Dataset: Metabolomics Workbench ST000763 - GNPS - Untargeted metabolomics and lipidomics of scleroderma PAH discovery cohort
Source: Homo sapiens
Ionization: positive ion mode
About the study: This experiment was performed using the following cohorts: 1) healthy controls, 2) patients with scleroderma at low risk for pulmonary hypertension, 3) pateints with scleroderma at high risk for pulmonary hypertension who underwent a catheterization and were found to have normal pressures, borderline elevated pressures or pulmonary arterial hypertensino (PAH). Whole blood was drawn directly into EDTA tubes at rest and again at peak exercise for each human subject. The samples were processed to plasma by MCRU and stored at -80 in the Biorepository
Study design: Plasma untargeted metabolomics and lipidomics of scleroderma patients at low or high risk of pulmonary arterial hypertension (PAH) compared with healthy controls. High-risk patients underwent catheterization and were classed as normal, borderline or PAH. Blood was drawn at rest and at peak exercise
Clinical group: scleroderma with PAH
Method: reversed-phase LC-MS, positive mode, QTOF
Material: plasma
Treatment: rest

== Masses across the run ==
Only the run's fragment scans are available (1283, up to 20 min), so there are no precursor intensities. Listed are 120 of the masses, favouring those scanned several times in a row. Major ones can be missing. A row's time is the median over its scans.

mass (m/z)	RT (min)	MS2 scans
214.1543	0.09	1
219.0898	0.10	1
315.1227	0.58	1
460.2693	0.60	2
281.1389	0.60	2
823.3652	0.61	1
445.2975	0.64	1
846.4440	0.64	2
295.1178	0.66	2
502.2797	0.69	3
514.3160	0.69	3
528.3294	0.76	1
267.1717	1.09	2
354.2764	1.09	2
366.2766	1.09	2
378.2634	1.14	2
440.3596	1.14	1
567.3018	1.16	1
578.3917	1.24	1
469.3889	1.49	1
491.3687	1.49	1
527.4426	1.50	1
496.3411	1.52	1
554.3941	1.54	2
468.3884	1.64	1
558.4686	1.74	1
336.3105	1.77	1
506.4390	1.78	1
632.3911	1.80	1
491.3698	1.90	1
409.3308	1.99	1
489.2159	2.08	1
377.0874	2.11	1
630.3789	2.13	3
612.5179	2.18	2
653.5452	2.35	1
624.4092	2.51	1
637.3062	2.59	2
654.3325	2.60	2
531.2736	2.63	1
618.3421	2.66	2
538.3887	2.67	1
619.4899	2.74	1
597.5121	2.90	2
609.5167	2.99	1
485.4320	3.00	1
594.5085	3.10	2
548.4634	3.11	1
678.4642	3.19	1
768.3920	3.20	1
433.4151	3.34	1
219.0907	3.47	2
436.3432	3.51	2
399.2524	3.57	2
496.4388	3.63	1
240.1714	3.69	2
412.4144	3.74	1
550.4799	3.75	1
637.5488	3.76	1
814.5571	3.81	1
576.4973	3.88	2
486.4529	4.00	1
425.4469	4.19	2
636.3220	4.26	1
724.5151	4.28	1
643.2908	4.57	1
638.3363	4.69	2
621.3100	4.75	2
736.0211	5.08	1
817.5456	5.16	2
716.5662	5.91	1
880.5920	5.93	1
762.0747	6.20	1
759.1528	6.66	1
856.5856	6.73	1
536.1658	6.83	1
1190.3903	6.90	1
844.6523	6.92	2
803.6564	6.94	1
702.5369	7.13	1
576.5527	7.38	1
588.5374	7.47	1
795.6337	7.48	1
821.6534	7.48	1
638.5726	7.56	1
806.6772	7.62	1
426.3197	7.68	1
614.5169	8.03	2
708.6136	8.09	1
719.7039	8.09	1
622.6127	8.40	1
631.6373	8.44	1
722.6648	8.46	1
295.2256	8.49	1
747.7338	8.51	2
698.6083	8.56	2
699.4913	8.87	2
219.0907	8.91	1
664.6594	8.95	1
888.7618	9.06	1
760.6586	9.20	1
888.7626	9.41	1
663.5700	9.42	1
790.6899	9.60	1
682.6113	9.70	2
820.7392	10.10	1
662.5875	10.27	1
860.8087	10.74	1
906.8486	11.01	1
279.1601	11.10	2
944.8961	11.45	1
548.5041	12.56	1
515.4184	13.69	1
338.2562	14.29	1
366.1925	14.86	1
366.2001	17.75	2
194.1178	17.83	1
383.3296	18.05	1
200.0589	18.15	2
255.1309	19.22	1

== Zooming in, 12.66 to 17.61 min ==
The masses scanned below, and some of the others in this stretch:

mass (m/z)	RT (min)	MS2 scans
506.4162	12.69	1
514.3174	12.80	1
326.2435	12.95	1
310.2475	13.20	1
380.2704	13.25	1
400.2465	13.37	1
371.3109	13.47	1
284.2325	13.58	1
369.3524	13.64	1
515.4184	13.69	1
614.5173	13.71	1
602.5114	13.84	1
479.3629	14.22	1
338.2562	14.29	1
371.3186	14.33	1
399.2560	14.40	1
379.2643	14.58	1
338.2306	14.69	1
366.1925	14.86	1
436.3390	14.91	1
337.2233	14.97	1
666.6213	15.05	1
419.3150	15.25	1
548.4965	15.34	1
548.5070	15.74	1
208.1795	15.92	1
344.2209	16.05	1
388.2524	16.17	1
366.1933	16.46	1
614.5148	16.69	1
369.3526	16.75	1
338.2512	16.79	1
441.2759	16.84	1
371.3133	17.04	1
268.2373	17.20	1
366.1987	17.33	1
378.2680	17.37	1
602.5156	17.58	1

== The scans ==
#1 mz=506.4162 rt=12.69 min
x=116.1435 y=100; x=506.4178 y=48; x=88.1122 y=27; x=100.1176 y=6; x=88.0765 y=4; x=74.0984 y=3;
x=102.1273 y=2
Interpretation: By mass alone: 116.1435 C7H18N+, 88.1122 C5H14N+. Candidate ion formulas, none certain: C31H56NO4+ 0.32. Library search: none.

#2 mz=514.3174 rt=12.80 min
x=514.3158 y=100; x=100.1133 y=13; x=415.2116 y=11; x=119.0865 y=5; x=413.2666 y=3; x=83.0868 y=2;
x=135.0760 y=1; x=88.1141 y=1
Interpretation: By mass alone: 119.0865 C9H11+, 100.1133 C6H14N+, 83.0868 C6H11+. Candidate ion formulas, none certain: C30H44NO6+ 0.43. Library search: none.

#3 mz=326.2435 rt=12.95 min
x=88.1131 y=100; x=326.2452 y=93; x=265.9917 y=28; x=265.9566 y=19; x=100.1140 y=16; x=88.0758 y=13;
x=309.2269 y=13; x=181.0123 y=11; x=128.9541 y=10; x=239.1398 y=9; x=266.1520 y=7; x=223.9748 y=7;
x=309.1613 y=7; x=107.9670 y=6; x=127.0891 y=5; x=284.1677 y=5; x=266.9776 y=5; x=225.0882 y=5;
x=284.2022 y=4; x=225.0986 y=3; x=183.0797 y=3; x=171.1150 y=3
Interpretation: By mass alone: 88.1131 C5H14N+, 88.0758 C4H10NO+. Candidate ion formulas, none certain: C17H32N3O3+ 0.26. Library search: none.

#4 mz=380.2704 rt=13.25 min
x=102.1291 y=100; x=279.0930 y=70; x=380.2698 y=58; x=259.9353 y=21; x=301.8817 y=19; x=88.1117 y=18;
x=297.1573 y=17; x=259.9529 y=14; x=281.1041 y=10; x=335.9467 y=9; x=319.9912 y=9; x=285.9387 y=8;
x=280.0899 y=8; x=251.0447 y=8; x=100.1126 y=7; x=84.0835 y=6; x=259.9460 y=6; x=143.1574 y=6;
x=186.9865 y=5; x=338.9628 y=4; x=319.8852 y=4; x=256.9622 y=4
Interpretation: By mass alone: 102.1291 C6H16N+, 100.1126 C6H14N+, 88.1117 C5H14N+. No formula scored well. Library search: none.

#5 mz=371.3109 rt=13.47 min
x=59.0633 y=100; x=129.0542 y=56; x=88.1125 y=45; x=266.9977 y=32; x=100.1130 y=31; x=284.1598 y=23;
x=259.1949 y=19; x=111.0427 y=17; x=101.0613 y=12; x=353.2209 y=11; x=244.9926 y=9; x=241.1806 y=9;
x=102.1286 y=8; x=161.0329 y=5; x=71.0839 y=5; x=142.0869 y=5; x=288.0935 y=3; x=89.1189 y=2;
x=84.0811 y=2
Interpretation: By mass alone: 102.1286 C6H16N+, 100.1130 C6H14N+, 88.1125 C5H14N+. No formula scored well. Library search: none.

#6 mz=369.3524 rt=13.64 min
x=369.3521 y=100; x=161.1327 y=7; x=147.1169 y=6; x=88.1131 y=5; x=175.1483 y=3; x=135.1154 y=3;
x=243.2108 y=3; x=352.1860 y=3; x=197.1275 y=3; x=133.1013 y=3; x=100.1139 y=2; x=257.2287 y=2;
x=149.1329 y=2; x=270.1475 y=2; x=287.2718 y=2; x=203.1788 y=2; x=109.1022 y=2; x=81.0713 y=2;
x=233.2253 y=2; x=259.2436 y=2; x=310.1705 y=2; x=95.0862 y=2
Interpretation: Ion formula probably C27H45+.
Fragment ions:
369.3521: precursor
287.2718: C21H35+
259.2436: C19H31+
257.2287: C19H29+
243.2108: C18H27+
233.2253: C17H29+
203.1788: C15H23+
175.1483: C13H19+
161.1327: C12H17+
149.1329: C11H17+
147.1169: C11H15+
133.1013: C10H13+
109.1022: C8H13+
95.0862: C7H11+

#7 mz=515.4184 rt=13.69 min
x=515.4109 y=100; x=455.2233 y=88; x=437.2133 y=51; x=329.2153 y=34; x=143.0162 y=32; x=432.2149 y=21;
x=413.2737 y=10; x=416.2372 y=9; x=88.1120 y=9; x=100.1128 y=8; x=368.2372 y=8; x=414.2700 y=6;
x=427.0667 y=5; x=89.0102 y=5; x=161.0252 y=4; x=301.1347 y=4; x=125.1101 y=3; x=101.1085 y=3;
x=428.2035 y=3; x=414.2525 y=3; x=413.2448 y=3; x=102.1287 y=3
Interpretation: By mass alone: 100.1128 C6H14N+, 88.1120 C5H14N+. No formula scored well. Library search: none.

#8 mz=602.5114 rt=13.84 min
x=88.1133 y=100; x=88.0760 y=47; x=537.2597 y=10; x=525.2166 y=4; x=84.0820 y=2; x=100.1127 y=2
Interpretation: By mass alone: 88.1133 C5H14N+, 88.0760 C4H10NO+. Candidate ion formulas, none certain: C38H68NO4+ 0.32. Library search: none.

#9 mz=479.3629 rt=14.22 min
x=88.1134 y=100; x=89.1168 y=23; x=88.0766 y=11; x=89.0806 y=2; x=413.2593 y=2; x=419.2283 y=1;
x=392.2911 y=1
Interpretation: By mass alone: 88.1134 C5H14N+, 88.0766 C4H10NO+. Candidate ion formulas, none certain: C31H47N2O2+ 0.22. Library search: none.

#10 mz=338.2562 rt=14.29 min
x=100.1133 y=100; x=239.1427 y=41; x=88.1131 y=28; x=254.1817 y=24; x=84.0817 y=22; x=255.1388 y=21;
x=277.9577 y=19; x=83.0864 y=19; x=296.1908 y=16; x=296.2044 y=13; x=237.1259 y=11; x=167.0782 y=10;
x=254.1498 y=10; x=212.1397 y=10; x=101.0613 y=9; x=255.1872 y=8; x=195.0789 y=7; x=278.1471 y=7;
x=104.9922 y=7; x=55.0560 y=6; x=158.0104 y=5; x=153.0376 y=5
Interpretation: By mass alone: 100.1133 C6H14N+, 88.1131 C5H14N+, 84.0817 C5H10N+, 83.0864 C6H11+. Often a marker: 84.0817 (lysine or pipecolate immonium); isomers are possible. No formula scored well. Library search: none.

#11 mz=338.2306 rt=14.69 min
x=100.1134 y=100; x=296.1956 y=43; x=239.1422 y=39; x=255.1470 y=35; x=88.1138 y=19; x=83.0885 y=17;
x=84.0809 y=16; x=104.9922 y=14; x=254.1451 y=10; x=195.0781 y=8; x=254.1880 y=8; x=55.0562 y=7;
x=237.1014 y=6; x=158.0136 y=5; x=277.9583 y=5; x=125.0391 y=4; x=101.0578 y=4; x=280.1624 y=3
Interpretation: By mass alone: 100.1134 C6H14N+, 84.0809 C5H10N+. Often a marker: 84.0809 (lysine or pipecolate immonium); isomers are possible. No formula scored well. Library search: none.

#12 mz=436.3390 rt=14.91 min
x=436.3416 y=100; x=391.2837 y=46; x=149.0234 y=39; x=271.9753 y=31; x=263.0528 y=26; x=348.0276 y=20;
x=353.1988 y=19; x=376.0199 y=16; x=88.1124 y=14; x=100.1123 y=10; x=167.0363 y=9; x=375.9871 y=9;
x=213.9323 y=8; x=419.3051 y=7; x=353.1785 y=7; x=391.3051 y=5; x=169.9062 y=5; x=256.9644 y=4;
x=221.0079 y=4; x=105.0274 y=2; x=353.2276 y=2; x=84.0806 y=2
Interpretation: Ion formula C26H46NO4+; adduct and structure open. A better scan would help confirm this.

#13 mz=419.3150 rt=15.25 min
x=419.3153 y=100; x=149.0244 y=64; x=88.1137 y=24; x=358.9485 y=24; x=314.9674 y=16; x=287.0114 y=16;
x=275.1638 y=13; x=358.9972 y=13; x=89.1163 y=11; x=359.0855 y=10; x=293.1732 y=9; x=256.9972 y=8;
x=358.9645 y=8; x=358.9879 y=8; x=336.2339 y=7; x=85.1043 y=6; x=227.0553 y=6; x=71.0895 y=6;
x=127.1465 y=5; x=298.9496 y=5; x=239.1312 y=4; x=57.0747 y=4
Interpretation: Ion formula C26H43O4+; adduct and structure open. A better scan would help confirm this.

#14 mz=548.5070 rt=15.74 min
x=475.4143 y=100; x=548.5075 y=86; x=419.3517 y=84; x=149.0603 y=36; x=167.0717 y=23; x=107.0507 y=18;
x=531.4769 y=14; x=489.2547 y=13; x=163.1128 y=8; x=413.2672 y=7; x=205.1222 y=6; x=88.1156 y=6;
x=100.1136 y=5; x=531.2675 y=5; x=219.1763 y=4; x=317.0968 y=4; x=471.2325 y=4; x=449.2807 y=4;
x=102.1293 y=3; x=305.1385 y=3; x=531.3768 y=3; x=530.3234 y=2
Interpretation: [M+NH4]+ of C35H62O3; probably Irganox 1076, CCCCCCCCCCCCCCCCCCOC(=O)CCc1cc(C(C)(C)C)c(O)c(C(C)(C)C)c1 or a near isomer. Class: Fatty Acyls.
Ranked candidates for C35H62O3 [M+NH4]+:
Irganox 1076, CCCCCCCCCCCCCCCCCCOC(=O)CCc1cc(C(C)(C)C)c(O)c(C(C)(C)C)c1: 0.45
none of these: 0.55
Fragment ions:
548.5075: precursor
531.4769: C35H63O3+
475.4143: C31H55O3+
419.3517: C27H47O3+
219.1763: C15H23O+
205.1222: C13H17O2+
167.0717: C9H11O3+
163.1128: C11H15O+
149.0603: C9H9O2+

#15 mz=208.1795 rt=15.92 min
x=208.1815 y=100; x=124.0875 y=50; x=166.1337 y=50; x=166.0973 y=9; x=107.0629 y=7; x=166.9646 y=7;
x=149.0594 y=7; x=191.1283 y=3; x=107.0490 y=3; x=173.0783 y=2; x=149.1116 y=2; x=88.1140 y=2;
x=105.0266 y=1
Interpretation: Likely formula C12H21N3 ([M+H]+, ion C12H22N3+).
Fragment ions:
208.1815: precursor
166.1337: C9H16N3+
124.0875: C6H10N3+

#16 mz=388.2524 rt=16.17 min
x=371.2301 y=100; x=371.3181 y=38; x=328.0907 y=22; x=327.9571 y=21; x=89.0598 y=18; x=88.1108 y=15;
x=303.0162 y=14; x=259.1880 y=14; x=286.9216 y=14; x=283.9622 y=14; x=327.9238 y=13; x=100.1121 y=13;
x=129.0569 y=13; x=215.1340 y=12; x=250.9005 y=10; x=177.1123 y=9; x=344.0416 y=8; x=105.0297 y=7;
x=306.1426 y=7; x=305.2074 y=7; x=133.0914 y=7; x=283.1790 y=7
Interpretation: By mass alone: 100.1121 C6H14N+, 89.0598 C4H9O2+. Often a marker: 89.0598 (polyethylene glycol unit); isomers are possible. No formula scored well. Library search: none.

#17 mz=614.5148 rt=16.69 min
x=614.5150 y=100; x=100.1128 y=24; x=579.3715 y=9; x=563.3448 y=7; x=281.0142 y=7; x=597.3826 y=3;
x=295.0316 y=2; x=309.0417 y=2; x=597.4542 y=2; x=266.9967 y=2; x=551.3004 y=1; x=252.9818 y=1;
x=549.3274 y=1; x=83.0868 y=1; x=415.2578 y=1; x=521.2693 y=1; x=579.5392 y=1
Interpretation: By mass alone: 100.1128 C6H14N+, 83.0868 C6H11+. No formula scored well. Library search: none.

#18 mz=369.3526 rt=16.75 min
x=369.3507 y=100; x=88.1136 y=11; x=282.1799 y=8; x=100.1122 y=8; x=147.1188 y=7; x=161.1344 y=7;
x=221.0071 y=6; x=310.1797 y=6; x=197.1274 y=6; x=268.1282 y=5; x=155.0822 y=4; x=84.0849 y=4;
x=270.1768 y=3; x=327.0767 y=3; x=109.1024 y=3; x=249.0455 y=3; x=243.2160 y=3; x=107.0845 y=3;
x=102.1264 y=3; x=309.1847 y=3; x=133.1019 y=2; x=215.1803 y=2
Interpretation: Ion formula probably C27H45+. A better scan would help confirm this.

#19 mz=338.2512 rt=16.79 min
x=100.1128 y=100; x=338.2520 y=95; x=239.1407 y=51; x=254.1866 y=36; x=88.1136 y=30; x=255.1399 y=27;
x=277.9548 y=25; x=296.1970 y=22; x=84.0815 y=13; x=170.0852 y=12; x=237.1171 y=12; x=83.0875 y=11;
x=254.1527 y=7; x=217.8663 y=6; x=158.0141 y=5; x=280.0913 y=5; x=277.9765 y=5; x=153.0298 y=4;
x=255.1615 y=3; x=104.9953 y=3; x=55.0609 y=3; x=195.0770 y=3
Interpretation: By mass alone: 100.1128 C6H14N+, 84.0815 C5H10N+. No formula scored well. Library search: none.

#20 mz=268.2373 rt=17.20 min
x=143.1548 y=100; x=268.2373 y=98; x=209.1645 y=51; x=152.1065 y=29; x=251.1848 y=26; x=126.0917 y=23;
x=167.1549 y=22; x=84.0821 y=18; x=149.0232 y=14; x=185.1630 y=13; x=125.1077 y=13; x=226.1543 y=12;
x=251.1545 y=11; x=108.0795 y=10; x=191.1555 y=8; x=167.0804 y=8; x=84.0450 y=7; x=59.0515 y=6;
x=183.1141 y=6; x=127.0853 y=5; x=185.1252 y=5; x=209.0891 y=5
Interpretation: Mass differences fit C3H9N to 209.1645. By mass alone: 167.1549 C10H19N2+, 143.1548 C8H19N2+, 125.1077 C7H13N2+, 84.0450 C4H6NO+. Candidate ion formulas, none certain: C15H30N3O+ 0.37. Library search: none.

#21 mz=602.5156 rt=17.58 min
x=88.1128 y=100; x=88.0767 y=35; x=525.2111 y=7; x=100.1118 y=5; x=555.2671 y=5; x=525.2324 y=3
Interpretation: By mass alone: 100.1118 C6H14N+, 88.1128 C5H14N+, 88.0767 C4H10NO+. Candidate ion formulas, none certain: C38H68NO4+ 0.65. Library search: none.

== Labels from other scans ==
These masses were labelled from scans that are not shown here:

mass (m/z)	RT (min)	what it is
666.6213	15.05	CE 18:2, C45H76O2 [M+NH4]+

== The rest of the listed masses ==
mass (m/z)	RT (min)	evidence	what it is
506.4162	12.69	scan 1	unknown
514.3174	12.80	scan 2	unknown
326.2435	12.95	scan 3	unknown
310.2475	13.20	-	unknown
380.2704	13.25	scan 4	unknown
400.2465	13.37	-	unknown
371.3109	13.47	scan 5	unknown
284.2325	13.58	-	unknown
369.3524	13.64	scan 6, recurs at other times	tentatively C27H45+ (perhaps background, or a peak's tail)
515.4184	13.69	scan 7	unknown
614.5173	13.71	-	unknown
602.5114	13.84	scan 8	unknown
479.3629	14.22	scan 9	unknown
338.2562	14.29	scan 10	unknown
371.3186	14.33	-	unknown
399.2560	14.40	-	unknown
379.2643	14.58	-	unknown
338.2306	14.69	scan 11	unknown
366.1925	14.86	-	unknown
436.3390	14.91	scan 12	probably C26H46NO4+
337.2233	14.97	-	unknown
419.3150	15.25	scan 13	probably C26H43O4+
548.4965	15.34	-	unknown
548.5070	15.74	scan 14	likely Irganox 1076 or an isomer, C35H62O3 [M+NH4]+, usually a lab contaminant
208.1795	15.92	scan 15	probably C12H21N3 [M+H]+
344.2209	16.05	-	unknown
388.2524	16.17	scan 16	unknown
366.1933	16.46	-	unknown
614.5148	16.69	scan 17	unknown
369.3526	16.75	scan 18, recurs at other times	tentatively C27H45+ (perhaps background, or a peak's tail)
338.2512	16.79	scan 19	unknown
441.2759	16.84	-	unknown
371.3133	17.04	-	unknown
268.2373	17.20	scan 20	unknown
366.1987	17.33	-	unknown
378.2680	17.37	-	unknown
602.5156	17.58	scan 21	unknown